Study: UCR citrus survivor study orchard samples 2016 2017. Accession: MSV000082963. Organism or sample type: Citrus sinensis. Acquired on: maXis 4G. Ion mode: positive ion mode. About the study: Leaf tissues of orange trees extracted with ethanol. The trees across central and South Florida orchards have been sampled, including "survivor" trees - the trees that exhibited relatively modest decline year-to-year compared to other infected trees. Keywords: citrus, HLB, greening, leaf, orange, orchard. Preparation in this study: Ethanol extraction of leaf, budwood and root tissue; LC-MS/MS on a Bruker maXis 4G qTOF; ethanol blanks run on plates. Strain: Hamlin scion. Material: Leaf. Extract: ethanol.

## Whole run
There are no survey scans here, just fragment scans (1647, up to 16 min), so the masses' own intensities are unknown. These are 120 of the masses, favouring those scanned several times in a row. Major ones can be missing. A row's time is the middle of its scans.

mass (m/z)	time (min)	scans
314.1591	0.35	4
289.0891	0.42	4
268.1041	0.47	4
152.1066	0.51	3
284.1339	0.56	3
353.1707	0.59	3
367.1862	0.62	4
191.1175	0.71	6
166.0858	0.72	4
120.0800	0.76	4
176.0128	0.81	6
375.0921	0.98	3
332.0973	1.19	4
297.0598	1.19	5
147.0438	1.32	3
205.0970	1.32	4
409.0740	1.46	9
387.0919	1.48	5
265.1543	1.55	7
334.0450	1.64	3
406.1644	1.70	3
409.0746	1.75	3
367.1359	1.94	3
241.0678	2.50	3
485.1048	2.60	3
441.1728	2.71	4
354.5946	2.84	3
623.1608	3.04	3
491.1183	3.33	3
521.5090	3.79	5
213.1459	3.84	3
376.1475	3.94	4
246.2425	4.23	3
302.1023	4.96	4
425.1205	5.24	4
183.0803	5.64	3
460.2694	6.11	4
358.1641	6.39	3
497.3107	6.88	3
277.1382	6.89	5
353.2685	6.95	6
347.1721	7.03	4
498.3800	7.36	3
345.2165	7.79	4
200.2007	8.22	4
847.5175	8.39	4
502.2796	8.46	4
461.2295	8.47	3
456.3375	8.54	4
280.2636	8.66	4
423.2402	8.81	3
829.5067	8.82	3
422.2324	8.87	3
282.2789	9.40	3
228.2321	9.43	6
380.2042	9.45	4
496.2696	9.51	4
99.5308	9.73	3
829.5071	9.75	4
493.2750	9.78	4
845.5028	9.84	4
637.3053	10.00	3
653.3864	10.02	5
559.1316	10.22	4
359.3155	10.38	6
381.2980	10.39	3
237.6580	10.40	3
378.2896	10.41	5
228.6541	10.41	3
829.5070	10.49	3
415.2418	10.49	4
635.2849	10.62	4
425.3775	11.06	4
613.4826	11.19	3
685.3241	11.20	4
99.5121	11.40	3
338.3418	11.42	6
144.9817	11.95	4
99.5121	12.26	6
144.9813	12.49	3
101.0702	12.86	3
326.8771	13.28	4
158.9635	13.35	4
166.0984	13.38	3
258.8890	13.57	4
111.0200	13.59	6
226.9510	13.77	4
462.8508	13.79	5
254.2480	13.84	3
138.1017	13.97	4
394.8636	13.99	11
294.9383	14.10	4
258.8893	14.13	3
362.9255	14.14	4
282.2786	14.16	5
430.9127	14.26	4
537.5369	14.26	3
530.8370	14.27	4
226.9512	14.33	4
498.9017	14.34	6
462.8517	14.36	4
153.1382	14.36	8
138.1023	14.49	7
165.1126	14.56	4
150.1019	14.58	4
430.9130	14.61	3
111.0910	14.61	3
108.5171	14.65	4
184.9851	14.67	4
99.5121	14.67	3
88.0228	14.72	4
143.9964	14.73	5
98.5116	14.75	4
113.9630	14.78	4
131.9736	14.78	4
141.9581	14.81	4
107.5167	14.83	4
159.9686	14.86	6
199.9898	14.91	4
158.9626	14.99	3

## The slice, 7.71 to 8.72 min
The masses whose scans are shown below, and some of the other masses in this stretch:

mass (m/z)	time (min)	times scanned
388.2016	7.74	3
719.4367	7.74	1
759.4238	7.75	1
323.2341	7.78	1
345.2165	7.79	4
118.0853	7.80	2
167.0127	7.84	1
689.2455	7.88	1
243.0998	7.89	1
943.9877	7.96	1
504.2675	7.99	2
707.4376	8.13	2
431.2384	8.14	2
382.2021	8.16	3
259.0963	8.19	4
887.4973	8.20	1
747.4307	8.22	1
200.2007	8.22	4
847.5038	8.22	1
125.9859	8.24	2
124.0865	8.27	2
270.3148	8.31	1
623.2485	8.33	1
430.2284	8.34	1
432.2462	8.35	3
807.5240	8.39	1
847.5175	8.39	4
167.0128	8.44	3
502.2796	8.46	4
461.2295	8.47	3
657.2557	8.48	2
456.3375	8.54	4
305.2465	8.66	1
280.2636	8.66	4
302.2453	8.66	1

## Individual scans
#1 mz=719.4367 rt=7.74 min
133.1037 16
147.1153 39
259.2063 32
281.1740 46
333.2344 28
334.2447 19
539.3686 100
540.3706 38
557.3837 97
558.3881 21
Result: Ion formula probably C40H63O11+.
Annotated peaks: 557.3837 C34H53O6+ | 539.3686 C34H51O5+ | 281.1740 C16H25O4+ | 259.2063 C18H27O+ | 147.1153 C11H15+

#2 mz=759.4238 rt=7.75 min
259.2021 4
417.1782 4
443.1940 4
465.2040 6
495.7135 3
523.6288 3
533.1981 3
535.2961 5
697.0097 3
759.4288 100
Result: Ion formula probably C40H64NaO12+. A better scan would help confirm this.

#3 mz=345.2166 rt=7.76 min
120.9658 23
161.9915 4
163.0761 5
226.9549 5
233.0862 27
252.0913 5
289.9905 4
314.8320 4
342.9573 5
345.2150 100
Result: Ion formula probably C16H35NaO4P+.

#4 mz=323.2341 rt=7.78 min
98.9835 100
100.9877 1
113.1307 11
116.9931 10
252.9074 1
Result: [M+H]+ of C16H35O4P; best candidate, uncertain: Bis(2-ethylhexyl) phosphate, CCCCC(CC)COP(=O)(O)OCC(CC)CCCC.
Annotated peaks: 98.9835 H4O4P+
Structure candidates for C16H35O4P [M+H]+, most likely first: Bis(2-ethylhexyl) phosphate, CCCCC(CC)COP(=O)(O)OCC(CC)CCCC 0.62 | other 0.38

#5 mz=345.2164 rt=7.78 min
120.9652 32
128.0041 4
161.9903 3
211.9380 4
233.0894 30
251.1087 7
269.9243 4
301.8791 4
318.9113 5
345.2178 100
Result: Appears at about the same time as scan 4, and the two masses fit one molecule, C16H35O4P, as [M+H]+ there and [M+Na]+ here. The ion is then C16H35NaO4P+.

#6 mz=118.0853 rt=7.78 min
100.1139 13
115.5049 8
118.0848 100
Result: The ion is C5H12NO2+. A better scan would help confirm this.

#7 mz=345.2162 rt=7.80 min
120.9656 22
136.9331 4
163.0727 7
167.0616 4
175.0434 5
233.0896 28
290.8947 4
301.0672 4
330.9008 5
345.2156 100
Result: Elutes with scan 4, and the two masses fit one molecule, C16H35O4P, as [M+H]+ there and [M+Na]+ here. [M+Na]+ of C16H35O4P; best candidate, uncertain: Bis(2-ethylhexyl) phosphate, CCCCC(CC)COP(=O)(O)OCC(CC)CCCC.

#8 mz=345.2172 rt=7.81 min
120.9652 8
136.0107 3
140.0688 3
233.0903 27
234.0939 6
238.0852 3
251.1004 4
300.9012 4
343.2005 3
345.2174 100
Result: Appears at about the same time as scan 4, and the two masses fit one molecule, C16H35O4P, as [M+H]+ there and [M+Na]+ here. [M+Na]+ of C16H35O4P; best candidate, uncertain: Bis(2-ethylhexyl) phosphate, CCCCC(CC)COP(=O)(O)OCC(CC)CCCC.

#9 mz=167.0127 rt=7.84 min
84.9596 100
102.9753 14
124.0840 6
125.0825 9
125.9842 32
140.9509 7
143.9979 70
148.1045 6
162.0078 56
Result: Likely calcium adduct ion: CaC5H7N2O2+. A better scan would help confirm this.

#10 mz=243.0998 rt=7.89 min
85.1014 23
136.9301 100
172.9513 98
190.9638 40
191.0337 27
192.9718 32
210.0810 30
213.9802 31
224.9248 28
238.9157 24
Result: The ion is C15H15O3+. A better scan would help confirm this. Some main peaks are unassigned, so the spectrum may be mixed.

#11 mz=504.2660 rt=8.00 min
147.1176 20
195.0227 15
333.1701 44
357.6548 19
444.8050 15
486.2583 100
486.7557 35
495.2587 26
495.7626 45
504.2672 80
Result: By mass alone: 147.1176 C11H15+. No formula scored well. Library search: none.

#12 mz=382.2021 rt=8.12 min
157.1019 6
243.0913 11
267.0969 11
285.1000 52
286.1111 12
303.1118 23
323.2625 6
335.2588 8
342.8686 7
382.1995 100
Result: By mass alone: 157.1019 C12H13+. No formula scored well. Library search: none.

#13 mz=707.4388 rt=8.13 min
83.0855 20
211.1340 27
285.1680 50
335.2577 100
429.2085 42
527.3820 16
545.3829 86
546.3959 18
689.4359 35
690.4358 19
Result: Mass differences fit C6H10O5 to 545.3829. By mass alone: 83.0855 C6H11+. No formula scored well. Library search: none.

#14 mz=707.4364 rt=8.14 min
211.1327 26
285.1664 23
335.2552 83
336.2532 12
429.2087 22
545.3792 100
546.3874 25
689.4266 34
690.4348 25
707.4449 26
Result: Mass differences fit H2O to 689.4266, C6H10O5 to 545.3792. Formula candidates: C40H59N4O7+, score 0.14. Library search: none.

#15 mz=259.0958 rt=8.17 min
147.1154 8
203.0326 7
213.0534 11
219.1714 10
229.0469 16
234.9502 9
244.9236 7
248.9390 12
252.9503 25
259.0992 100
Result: Mass differences fit C2H6O to 213.0534, C4H8 to 203.0326. No formula scored well. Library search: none.

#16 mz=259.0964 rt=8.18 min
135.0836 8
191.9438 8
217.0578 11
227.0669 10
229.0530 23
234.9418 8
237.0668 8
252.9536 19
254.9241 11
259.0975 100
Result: Ion formula probably C15H15O4+. A better scan would help confirm this.

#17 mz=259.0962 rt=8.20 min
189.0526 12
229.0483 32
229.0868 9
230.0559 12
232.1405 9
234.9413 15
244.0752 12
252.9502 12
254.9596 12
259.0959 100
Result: Ion formula probably C15H15O4+.

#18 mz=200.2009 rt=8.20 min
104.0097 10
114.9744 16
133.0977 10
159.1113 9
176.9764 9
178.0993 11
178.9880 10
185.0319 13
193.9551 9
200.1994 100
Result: Ion formula probably C12H26NO+. A better scan would help confirm this.

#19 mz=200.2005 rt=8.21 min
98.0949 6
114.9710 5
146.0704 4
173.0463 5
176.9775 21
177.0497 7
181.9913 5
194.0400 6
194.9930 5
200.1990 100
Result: Ion formula probably C12H26NO+. A better scan would help confirm this.

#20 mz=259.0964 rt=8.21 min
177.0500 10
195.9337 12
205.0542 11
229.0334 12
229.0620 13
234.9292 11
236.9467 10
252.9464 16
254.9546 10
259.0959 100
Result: The ion is C15H15O4+. A better scan would help confirm this. Some main peaks are unassigned, so the spectrum may be mixed.

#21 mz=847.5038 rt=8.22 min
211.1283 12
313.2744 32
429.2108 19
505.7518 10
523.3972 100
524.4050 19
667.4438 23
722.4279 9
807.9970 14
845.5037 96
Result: Mass differences fit C6H12O6 to 667.4438, C12H20O10 to 523.3972. No formula scored well. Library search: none.

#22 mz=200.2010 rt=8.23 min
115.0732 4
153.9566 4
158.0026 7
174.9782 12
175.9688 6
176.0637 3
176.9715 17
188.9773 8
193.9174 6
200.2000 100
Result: Ion formula probably C12H26NO+.

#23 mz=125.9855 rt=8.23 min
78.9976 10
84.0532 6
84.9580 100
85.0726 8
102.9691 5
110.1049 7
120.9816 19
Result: Likely calcium adduct ion: CaC3H4NO2+.

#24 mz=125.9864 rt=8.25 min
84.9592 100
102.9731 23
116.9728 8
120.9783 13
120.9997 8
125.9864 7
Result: Likely inorganic or metal-containing ion.

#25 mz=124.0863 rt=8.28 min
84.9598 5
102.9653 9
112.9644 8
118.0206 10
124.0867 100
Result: Ion formula probably C6H10N3+.

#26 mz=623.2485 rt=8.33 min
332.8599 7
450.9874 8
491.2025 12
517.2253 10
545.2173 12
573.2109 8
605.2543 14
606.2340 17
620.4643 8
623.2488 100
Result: Ion formula probably C35H35N4O7+. A better scan would help confirm this.

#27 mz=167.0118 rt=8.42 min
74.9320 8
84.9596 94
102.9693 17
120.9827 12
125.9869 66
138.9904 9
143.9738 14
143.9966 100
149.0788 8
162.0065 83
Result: Likely inorganic or metal-containing ion.

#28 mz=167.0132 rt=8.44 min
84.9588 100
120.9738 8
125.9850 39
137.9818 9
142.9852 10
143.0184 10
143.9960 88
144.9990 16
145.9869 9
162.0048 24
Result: Likely calcium adduct ion: CaC5H7N2O2+. A better scan would help confirm this.

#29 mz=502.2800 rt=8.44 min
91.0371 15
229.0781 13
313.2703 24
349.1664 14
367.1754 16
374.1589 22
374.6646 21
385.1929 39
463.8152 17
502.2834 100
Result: No formula scored well. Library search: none.

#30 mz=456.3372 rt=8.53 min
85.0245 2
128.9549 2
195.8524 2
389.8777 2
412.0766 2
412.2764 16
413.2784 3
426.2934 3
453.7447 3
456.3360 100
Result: Ion C31H42N3+, likely [M]+ of C31H42N3; structure open.

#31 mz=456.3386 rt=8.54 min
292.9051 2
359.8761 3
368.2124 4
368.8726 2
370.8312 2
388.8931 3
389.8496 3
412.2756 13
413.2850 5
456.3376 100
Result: Ion C31H42N3+, likely [M]+ of C31H42N3; structure open.

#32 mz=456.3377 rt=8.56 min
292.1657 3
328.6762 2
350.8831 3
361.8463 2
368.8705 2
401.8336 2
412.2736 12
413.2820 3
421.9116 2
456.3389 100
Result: Ion C31H42N3+, likely [M]+ of C31H42N3; structure open.

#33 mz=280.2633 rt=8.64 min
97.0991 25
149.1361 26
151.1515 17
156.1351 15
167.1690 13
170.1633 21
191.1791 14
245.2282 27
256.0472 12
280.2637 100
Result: The ion is C18H34NO+. Some main peaks are unassigned, so the spectrum may be mixed.

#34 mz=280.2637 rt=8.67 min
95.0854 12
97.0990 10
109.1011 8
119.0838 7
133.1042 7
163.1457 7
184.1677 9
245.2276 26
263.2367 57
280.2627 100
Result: A weak lead: FA 18:2 amide, C18H33NO, [M+H]+.
Annotated peaks: 280.2627 C18H34NO+ (precursor) | 263.2367 C18H31O+ loss of NH3 | 245.2276 C18H29+ loss of H2O + NH3 | 184.1677 C11H22NO+ loss of C7H12 | 109.1011 C8H13+ | 95.0854 C7H11+

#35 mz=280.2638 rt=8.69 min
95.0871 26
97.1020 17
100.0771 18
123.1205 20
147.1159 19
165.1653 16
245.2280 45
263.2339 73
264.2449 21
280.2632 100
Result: The ion is C18H34NO+. A better scan would help confirm this.

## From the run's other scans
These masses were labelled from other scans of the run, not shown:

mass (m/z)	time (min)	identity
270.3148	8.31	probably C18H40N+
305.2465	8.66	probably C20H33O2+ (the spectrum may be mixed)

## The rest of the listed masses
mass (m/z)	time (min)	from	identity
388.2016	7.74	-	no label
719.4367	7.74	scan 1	tentatively C40H63O11+
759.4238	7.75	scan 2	tentatively C40H64NaO12+
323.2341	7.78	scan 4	tentatively Bis(2-ethylhexyl) phosphate, C16H35O4P [M+H]+, usually a lab contaminant
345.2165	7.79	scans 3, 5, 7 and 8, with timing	probably [M+Na]+ of the molecule that gives 323.2341 (tentatively Bis(2-ethylhexyl) phosphate), usually a lab contaminant
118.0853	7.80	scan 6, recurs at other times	probably C5H12NO2+ (perhaps background, or a peak's tail)
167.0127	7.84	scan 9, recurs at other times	probably a calcium adduct ion (perhaps background, or a peak's tail)
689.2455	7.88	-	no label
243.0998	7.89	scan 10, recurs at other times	probably C15H15O3+ (the spectrum may be mixed) (perhaps background, or a peak's tail)
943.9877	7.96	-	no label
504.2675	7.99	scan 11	no label
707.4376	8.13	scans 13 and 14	no label
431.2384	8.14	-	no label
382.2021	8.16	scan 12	no label
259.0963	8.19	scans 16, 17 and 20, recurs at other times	tentatively C15H15O4+ (perhaps background, or a peak's tail)
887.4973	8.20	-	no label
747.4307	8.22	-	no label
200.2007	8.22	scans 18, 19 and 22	tentatively C12H26NO+
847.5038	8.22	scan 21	no label
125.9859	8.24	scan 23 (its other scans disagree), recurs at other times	probably a calcium adduct ion (perhaps background, or a peak's tail)
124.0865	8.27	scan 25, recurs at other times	tentatively C6H10N3+ (perhaps background, or a peak's tail)
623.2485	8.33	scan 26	tentatively C35H35N4O7+
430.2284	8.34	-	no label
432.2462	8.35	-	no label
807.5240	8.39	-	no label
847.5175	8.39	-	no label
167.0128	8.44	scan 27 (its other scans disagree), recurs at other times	probably an inorganic or metal-containing ion (perhaps background, or a peak's tail)
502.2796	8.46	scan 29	no label
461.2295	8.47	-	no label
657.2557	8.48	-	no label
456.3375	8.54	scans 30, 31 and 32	probably C31H42N3 [M]+
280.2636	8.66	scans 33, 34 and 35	tentatively FA 18:2 amide, C18H33NO [M+H]+
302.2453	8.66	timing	probably [M+Na]+ of the molecule that gives 280.2636 (tentatively FA 18:2 amide)

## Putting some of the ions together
- At 7.78 min, 2 masses probably come from one molecule, tentatively Bis(2-ethylhexyl) phosphate (C16H35O4P), usually a lab contaminant: 323.2341 [M+H]+ and 345.2165 [M+Na]+.
- At 8.66 min, 2 masses probably come from one molecule, tentatively FA 18:2 amide (C18H33NO): 280.2636 [M+H]+ and 302.2453 [M+Na]+.